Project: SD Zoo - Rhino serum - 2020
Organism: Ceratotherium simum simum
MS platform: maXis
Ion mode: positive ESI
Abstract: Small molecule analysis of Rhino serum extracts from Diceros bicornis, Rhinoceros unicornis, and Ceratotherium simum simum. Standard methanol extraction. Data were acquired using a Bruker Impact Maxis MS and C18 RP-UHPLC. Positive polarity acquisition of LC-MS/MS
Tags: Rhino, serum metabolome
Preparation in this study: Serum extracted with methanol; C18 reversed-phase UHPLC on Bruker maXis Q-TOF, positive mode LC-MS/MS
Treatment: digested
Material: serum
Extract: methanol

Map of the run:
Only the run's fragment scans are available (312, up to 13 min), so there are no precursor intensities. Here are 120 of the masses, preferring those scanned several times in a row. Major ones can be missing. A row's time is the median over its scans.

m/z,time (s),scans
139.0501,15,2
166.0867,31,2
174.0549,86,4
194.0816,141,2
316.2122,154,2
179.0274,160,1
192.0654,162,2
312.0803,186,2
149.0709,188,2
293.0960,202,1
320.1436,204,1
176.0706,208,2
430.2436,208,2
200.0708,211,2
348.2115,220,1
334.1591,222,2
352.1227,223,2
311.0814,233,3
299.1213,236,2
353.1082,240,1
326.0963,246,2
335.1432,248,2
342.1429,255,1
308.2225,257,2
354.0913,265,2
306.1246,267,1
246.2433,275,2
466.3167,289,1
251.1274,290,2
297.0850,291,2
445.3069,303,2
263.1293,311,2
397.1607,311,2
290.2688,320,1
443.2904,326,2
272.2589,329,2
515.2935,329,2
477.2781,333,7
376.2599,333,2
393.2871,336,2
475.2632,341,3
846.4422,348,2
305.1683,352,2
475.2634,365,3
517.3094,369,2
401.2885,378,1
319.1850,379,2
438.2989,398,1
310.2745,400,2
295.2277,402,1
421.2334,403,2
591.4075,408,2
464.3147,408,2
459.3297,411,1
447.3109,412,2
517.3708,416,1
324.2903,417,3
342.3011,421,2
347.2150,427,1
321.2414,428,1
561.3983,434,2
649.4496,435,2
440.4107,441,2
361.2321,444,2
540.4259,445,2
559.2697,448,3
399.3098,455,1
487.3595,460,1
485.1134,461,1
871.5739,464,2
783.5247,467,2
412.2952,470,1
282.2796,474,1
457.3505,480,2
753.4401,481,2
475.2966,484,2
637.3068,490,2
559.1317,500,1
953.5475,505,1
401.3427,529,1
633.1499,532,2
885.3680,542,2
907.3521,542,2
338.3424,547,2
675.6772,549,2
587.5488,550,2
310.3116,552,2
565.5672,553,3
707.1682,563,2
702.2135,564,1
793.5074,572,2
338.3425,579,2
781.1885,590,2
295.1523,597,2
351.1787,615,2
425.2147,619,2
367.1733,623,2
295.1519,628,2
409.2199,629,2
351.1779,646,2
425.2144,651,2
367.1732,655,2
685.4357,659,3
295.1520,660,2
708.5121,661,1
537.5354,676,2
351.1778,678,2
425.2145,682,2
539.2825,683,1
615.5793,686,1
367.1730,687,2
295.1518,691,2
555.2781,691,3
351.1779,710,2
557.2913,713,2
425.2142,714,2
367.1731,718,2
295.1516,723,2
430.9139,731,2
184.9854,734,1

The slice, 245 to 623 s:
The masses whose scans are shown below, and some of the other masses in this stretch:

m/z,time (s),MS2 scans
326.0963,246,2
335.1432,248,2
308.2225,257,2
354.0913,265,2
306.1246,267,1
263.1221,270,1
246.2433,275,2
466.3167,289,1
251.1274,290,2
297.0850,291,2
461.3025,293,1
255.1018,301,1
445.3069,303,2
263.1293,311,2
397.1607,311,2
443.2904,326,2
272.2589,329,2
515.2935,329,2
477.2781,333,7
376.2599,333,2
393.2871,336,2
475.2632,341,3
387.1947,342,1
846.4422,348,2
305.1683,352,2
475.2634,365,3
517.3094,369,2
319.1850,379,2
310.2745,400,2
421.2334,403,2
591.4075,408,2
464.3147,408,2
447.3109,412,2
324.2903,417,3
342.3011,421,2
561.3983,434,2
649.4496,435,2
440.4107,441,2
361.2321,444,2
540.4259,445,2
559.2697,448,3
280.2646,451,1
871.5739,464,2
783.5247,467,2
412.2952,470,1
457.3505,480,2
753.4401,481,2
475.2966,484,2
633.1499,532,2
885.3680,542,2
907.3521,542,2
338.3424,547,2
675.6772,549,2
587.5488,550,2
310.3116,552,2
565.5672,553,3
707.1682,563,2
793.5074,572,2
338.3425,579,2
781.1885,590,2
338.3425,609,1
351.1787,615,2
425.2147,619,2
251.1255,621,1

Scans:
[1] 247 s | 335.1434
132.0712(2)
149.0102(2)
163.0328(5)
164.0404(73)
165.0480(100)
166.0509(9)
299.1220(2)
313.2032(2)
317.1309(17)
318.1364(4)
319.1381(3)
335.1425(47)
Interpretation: Neutral losses: H2O to 317.1309. Candidate ion formulas, none certain: C17H23N2O3S+, score 0.51. The first would be C17H22N2O3S as [M+H]+. Assuming C17H23N2O3S+: fragment formulas: 317.1309 C17H21N2O2S+, 165.0480 C8H9N2S+, 163.0328 C8H7N2S+. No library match.

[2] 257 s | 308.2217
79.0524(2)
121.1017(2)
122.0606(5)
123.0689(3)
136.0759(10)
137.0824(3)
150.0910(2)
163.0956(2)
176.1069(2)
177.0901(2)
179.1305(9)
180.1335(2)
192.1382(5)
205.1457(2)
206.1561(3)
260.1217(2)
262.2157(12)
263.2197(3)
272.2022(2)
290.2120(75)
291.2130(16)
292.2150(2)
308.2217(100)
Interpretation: Ion C18H30NO3+, likely [M+H]+ of C18H29NO3; structure open. (p = 0.99). Likely class: Pyridines and derivatives.
Assigned peaks:
308.2217 C18H30NO3+ (precursor)
290.2120 C18H28NO2+ (loss of H2O)
262.2157 C17H28NO+ (loss of CH2O2)
192.1382 C12H18NO+
179.1305 C11H17NO+•
136.0759 C8H10NO+
122.0606 C7H8NO+

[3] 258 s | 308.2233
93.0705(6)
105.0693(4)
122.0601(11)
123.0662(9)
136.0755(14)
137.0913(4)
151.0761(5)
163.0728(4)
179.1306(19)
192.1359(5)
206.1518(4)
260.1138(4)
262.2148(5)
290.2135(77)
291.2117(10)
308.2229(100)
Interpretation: The ion is C18H30NO3+. A better scan would help confirm this.

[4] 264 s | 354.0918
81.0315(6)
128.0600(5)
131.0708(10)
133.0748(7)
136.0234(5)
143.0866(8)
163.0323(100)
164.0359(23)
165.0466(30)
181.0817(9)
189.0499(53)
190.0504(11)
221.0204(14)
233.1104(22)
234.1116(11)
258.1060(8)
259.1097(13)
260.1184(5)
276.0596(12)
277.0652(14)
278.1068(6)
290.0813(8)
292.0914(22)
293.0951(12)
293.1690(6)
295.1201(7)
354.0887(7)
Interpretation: Best ion formula, uncertain: C18H16N3O3S+. (p = 0.77).
Assigned peaks:
354.0887 C18H16N3O3S+ (precursor)
292.0914 C17H14N3S+ (loss of CH2O3)
290.0813 C18H12NO3+ (loss of H4N2S)
277.0652 C13H13N2O3S+ (loss of C5H3N)
276.0596 C16H10N3S+ (loss of C2H6O3)
260.1184 C17H14N3+ (loss of CH2O3S)
259.1097 C17H13N3+•
163.0323 C8H7N2S+
133.0748 C8H9N2+

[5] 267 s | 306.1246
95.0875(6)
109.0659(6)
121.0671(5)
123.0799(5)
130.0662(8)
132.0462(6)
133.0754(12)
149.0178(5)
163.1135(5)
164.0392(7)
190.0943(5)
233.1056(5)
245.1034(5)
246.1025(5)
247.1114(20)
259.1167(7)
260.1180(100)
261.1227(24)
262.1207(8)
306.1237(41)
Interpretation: Neutral losses: CH2O2 to 260.1180. By mass alone: 133.0754 C8H9N2+. Candidate ion formulas, none certain: C10H20N5O4S+, score 0.10. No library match.

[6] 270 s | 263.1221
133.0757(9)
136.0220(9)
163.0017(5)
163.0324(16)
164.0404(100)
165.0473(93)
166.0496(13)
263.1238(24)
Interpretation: Best formula C14H18N2OS as [M+H]+; not identified further.
Assigned peaks:
263.1238 C14H19N2OS+ (precursor)
165.0473 C8H9N2S+ (loss of C6H10O)
164.0404 C8H8N2S+•
163.0324 C8H7N2S+
136.0220 C7H6NS+
133.0757 C8H9N2+

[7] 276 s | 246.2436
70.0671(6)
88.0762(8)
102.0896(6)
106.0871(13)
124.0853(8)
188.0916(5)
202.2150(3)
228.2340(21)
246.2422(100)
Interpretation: The ion is C14H32NO2+. A better scan would help confirm this.

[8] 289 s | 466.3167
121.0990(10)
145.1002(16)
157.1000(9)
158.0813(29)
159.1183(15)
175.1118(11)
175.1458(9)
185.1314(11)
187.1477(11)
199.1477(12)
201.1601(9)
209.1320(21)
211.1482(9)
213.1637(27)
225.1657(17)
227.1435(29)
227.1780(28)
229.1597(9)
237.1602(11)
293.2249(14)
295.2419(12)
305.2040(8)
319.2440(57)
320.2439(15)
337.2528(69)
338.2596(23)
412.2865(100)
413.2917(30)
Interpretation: Likely glycocholic acid, CC(CCC(=O)NCC(=O)O)C1CCC2C3C(O)CC4CC(O)CCC4(C)C3CC(O)C12C (C26H43NO6, [M+H]+). (p = 0.87). Likely class: Steroids and steroid derivatives.
Assigned peaks:
412.2865 C26H38NO3+ (loss of 3 H2O)
338.2596 C24H34O+•
337.2528 C24H33O+
320.2439 C16H34NO5+
229.1597 C16H21O+
227.1780 C17H23+
227.1435 C16H19O+
213.1637 C16H21+
211.1482 C16H19+
209.1320 C16H17+
199.1477 C15H19+
187.1477 C14H19+
185.1314 C14H17+
175.1118 C12H15O+
158.0813 C7H12NO3+ (*C(C)CCC(=O)NCC(=O)O)
157.1000 C12H13+
145.1002 C11H13+
Ranked candidates for C26H43NO6 [M+H]+:
glycocholic acid, CC(CCC(=O)NCC(=O)O)C1CCC2C3C(O)CC4CC(O)CCC4(C)C3CC(O)C12C, p=0.87
none of these, p=0.13

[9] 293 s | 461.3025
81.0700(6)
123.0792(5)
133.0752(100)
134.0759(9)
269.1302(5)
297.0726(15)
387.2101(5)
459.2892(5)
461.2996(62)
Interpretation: By mass alone: 133.0752 C8H9N2+, 81.0700 C6H9+. No confident formula. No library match.

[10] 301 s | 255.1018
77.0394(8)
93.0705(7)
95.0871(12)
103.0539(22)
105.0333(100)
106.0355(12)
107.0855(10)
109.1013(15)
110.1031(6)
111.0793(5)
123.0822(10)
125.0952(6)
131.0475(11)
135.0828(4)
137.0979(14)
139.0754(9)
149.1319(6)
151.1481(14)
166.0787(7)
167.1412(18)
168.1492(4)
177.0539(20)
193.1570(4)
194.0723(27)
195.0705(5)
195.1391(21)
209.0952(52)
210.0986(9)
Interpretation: [M+H]+ of C16H14O3. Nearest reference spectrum Ketoprofen, C(C)(C(=O)O)c1cccc(C(=O)c2ccccc2)c1; the fit is partial, so an isomer is as likely. Class: Benzene and substituted derivatives.
Assigned peaks:
209.0952 C15H13O+ (loss of CH2O2)
194.0723 C14H10O+•
177.0539 C10H9O3+ (loss of C6H6)
105.0333 C7H5O+
103.0539 C8H7+
93.0705 C7H9+
77.0394 C6H5+

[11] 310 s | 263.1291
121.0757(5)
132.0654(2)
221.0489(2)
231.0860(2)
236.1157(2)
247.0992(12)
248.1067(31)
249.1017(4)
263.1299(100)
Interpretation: Candidate ion formulas, none certain: C16H15N4+, score 0.81. The first would be C16H14N4 as [M+H]+. Assuming C16H15N4+: fragment formulas: 247.0992 C15H11N4+, 121.0757 C7H9N2+. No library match.

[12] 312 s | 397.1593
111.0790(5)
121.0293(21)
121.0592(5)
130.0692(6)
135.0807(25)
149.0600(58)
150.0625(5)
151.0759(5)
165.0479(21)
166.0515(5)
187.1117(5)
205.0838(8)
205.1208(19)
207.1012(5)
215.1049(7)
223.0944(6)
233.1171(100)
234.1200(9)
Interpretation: Best ion formula, uncertain: C22H25N2O3S+. (p = 0.56).
Assigned peaks:
233.1171 C14H17O3+
207.1012 C12H15O3+
205.1208 C13H17O2+
187.1117 C13H15O+
165.0479 C8H9N2S+
151.0759 C9H11O2+
149.0600 C9H9O2+
135.0807 C9H11O+
130.0692 C6H12NS+
121.0293 C7H5O2+

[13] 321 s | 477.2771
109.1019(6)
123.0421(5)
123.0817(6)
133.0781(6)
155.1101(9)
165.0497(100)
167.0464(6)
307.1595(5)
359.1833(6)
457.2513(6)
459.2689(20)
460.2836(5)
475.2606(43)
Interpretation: Best ion formula, uncertain: C29H37N2O4+. A better scan would help confirm this. Much of the strong signal is not assigned to this ion.

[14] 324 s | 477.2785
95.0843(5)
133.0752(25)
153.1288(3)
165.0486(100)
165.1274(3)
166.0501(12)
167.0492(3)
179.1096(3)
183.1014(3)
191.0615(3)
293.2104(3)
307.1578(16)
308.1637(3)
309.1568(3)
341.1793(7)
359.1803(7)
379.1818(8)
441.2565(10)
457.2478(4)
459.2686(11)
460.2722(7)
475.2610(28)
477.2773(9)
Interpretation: Neutral losses: H2O to 459.2686, 2 H2O to 441.2565. Candidate ion formulas, none certain: C26H41N2O4S+, score 0.65. The first would be C26H40N2O4S as [M+H]+. Assuming C26H41N2O4S+: assigned ions: 459.2686 C26H39N2O3S+, 441.2565 C26H37N2O2S+, 379.1818 C23H27N2OS+, 341.1793 C18H29O4S+, 165.0486 C8H9N2S+, 133.0752 C8H9N2+. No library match.

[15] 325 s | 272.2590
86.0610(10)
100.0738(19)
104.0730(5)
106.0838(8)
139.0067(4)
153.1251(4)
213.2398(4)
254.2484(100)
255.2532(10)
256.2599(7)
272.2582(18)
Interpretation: Ion C16H34NO2+, likely [M+H]+ of C16H33NO2; structure open. A better scan would help confirm this. (p = 0.83).
Assigned peaks:
272.2582 C16H34NO2+ (precursor)
254.2484 C16H32NO+ (loss of H2O)
86.0610 C4H8NO+
Ranked candidates for C16H33NO2 [M+H]+:
2-(Dodecyldimethylammonio)acetate, CCCCCCCCCCCC[N+](C)(C)CC(=O)[O-], p=0.40
4-dodecyl-4-oxidomorpholin-4-ium, CCCCCCCCCCCC[N+]1([O-])CCOCC1, p=0.05
none of these, p=0.55

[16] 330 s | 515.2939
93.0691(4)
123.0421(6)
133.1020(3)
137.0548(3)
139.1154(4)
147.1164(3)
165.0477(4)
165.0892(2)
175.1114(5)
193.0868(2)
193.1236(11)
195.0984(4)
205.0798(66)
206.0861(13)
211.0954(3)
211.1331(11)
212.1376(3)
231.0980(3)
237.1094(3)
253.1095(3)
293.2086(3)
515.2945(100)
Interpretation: By mass alone: 133.1020 C10H13+, 93.0691 C7H9+. No confident formula. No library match.

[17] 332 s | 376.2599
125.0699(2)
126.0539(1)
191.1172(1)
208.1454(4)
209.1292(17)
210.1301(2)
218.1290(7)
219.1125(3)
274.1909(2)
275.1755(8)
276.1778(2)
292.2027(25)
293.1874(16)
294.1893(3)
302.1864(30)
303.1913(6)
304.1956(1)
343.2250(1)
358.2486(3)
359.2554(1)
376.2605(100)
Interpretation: Likely CC(C)(C)C(=O)Nc1cc(NC(=O)C(C)(C)C)cc(NC(=O)C(C)(C)C)c1 (C21H33N3O3, [M+H]+). (p = 0.71). Likely class: Benzene and substituted derivatives.
Assigned peaks:
376.2605 C21H34N3O3+ (precursor)
358.2486 C21H32N3O2+ (loss of H2O)
302.1864 C17H24N3O2+ (loss of C4H10O)
293.1874 C16H25N2O3+ (loss of C5H9N)
292.2027 C16H26N3O2+ (*Nc1cc(NC(=O)C(C)(C)C)cc(NC(=O)C(C)(C)C)c1)
275.1755 C16H23N2O2+ (*c1cc(NC(=O)C(C)(C)C)cc(NC(=O)C(C)(C)C)c1)
274.1909 C16H24N3O+
219.1125 C12H15N2O2+
218.1290 C12H16N3O+
209.1292 C11H17N2O2+
125.0699 C6H9N2O+
Ranked candidates for C21H33N3O3 [M+H]+:
CC(C)(C)C(=O)Nc1cc(NC(=O)C(C)(C)C)cc(NC(=O)C(C)(C)C)c1, p=0.71
none of these, p=0.29

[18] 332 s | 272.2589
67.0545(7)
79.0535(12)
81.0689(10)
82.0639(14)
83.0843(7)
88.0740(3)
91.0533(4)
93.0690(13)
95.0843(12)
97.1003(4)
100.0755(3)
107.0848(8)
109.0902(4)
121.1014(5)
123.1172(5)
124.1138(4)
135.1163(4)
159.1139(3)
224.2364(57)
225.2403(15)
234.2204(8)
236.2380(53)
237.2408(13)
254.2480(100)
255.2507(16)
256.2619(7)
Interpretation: Level 3: related to SPB 18:1;O2, with -C2H4 (-28.0313 Da). Formula C16H33NO2, [M+H]+. Suggests C2H4 fewer (chain two carbons shorter). The scaffold is a hypothesis.
Assigned peaks:
254.2480 C16H32NO+ (loss of H2O)
236.2380 C16H30N+ (loss of 2 H2O)
224.2364 C15H30N+ (loss of CH4O2)
135.1163 C10H15+
121.1014 C9H13+
107.0848 C8H11+
100.0755 C5H10NO+
97.1003 C7H13+
93.0690 C7H9+
91.0533 C7H7+
81.0689 C6H9+
79.0535 C6H7+
67.0545 C5H7+

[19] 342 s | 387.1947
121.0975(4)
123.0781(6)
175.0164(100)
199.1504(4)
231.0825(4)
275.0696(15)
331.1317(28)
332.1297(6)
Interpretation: Best ion formula, uncertain: C19H32O6P+. (p = 0.66).
Assigned peaks:
331.1317 C15H24O6P+ (loss of C4H8)
175.0164 C6H8O4P+
Ranked candidates for C19H31O6P [M+H]+:
CC(C)(C)c1ccc(OP2(=O)OCC(CO)(CO)CO2)c(C(C)(C)C)c1 (in silico), p=0.18
none of these, p=0.82

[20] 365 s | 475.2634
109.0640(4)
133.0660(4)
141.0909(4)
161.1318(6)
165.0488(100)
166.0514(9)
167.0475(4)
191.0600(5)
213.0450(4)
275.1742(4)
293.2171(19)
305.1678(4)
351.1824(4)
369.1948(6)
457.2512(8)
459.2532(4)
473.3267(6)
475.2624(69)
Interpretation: By mass alone: 161.1318 C12H17+. Candidate ion formulas, none certain: C26H39N2O4S+, score 0.48. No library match.

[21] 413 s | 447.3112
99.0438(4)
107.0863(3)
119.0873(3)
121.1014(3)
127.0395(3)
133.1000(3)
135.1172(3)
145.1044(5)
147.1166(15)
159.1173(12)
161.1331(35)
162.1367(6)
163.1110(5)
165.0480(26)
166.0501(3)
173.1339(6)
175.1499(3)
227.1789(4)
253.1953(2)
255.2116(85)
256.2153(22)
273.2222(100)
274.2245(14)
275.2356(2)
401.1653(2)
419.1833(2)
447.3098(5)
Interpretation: Ion C27H43O5+, likely [M+H]+ of C27H42O5; structure open. (p = 0.96). Likely class: Steroids and steroid derivatives.
Assigned peaks:
447.3098 C27H43O5+ (precursor)
273.2222 C19H29O+
255.2116 C19H27+
163.1110 C11H15O+
161.1331 C12H17+
159.1173 C12H15+
147.1166 C11H15+
99.0438 C5H7O2+

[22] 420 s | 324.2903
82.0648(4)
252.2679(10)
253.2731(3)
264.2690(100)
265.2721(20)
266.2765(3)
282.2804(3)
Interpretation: The ion is C20H38NO2+. (p = 1.00). Likely class: Sphingolipids.
Assigned peaks:
264.2690 C18H34N+ (loss of C2H4O2)
252.2679 C17H34N+ (loss of C3H4O2)
82.0648 C5H8N+

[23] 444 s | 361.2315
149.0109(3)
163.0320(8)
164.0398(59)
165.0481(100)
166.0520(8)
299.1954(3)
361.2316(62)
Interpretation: Candidate ion formulas, none certain: C21H33N2OS+, score 0.19. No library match.

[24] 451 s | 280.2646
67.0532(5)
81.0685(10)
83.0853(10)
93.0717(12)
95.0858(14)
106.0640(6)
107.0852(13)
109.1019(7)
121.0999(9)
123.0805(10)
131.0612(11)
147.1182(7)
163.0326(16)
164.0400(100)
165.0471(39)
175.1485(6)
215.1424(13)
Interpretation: Best ion formula, uncertain: C18H34NO+. Much of the strong signal is not assigned to this ion.

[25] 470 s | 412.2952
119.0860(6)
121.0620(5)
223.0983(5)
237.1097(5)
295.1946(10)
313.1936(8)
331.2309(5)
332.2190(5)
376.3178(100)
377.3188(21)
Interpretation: Neutral losses: HCl to 376.3178. By mass alone: 119.0860 C9H11+. No confident formula. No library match.

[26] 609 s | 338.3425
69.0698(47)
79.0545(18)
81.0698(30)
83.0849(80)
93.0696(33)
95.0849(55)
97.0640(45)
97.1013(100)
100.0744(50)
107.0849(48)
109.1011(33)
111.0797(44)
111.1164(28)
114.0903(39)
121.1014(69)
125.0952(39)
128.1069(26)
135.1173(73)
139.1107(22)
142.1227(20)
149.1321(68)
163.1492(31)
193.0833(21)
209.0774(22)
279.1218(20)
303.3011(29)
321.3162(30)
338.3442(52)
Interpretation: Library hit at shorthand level: FA 22:1 amide | C22H43NO | [M+H]+. The chain is known only by its carbons and double bonds. (fatty acid amide).
Assigned peaks:
338.3442 C22H44NO+ (precursor)
321.3162 C22H41O+ (loss of NH3)
149.1321 C11H17+
142.1227 C8H16NO+
139.1107 C9H15O+
135.1173 C10H15+
128.1069 C7H14NO+
125.0952 C8H13O+
121.1014 C9H13+
114.0903 C6H12NO+
111.1164 C8H15+
111.0797 C7H11O+
109.1011 C8H13+
107.0849 C8H11+
97.1013 C7H13+
97.0640 C6H9O+
95.0849 C7H11+
93.0696 C7H9+
83.0849 C6H11+
81.0698 C6H9+
69.0698 C5H9+

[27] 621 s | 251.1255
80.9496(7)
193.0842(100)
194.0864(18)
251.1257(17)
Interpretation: The ion is C12H20NaO4+. (p = 0.94).
Assigned peaks:
251.1257 C12H20NaO4+ (precursor)
193.0842 C9H14NaO3+ (loss of C3H6O)

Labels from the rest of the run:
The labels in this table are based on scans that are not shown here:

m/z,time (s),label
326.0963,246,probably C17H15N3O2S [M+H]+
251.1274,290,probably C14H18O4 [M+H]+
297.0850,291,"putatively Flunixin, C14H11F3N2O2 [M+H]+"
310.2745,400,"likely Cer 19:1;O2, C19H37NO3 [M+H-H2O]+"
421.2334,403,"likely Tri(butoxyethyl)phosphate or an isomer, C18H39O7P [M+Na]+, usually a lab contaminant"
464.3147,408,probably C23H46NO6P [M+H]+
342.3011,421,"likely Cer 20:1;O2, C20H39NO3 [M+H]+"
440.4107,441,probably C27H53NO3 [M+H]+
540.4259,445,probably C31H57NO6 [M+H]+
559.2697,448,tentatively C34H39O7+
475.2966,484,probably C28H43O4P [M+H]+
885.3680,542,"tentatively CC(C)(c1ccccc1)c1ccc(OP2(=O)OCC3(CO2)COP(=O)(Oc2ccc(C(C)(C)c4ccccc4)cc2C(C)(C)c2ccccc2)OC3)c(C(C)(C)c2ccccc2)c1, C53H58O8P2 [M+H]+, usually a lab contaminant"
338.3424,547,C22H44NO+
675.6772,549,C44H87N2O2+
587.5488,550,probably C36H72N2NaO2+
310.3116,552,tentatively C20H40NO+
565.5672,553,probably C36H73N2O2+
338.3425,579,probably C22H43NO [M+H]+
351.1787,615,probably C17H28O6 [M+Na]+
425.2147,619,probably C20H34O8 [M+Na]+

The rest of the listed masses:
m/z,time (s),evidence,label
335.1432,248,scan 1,no label
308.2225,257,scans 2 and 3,probably C18H29NO3 [M+H]+
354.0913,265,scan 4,tentatively C18H16N3O3S+
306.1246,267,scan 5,no label
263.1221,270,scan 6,probably C14H18N2OS [M+H]+
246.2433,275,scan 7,probably C14H32NO2+
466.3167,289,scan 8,"likely glycocholic acid, C26H43NO6 [M+H]+"
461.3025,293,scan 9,no label
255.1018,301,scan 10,"tentatively Ketoprofen or an isomer, C16H14O3 [M+H]+"
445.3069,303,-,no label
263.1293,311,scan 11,no label
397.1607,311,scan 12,tentatively C22H25N2O3S+
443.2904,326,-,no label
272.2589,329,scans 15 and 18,probably C16H33NO2 [M+H]+
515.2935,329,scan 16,no label
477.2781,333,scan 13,tentatively C29H37N2O4+ (the spectrum may be mixed)
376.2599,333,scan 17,"likely CC(C)(C)C(=O)Nc1cc(NC(=O)C(C)(C)C)cc(NC(=O)C(C)(C)C)c1, C21H33N3O3 [M+H]+, usually a lab contaminant"
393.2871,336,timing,"probably [M+NH4]+ of the molecule that gives 376.2599 (C21H33N3O3), usually a lab contaminant"
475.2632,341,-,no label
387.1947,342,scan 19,tentatively C19H32O6P+
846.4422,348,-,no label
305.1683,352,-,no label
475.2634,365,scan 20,no label
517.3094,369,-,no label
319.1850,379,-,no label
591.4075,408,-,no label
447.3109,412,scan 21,probably C27H42O5 [M+H]+
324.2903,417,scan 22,C20H38NO2+
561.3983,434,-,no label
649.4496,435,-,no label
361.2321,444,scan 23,no label
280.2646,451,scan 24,tentatively C18H34NO+ (the spectrum may be mixed)
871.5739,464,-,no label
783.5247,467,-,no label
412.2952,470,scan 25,no label
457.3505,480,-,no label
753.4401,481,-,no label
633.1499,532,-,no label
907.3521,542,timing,"probably [M+Na]+ of the molecule that gives 885.3680 (C53H58O8P2), usually a lab contaminant"
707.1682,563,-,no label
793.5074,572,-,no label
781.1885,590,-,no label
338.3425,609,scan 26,"putatively FA 22:1 amide, C22H43NO [M+H]+, usually a lab contaminant"
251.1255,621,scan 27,C12H20NaO4+

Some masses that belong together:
- At 333 s, 2 masses probably come from one molecule, likely CC(C)(C)C(=O)Nc1cc(NC(=O)C(C)(C)C)cc(NC(=O)C(C)(C)C)c1 (C21H33N3O3), usually a lab contaminant: 376.2599 [M+H]+ and 393.2871 [M+NH4]+.
- At 542 s, 2 masses probably come from one molecule, tentatively CC(C)(c1ccccc1)c1ccc(OP2(=O)OCC3(CO2)COP(=O)(Oc2ccc(C(C)(C)c4ccccc4)cc2C(C)(C)c2ccccc2)OC3)c(C(C)(C)c2ccccc2)c1 (C53H58O8P2), usually a lab contaminant: 885.3680 [M+H]+ and 907.3521 [M+Na]+.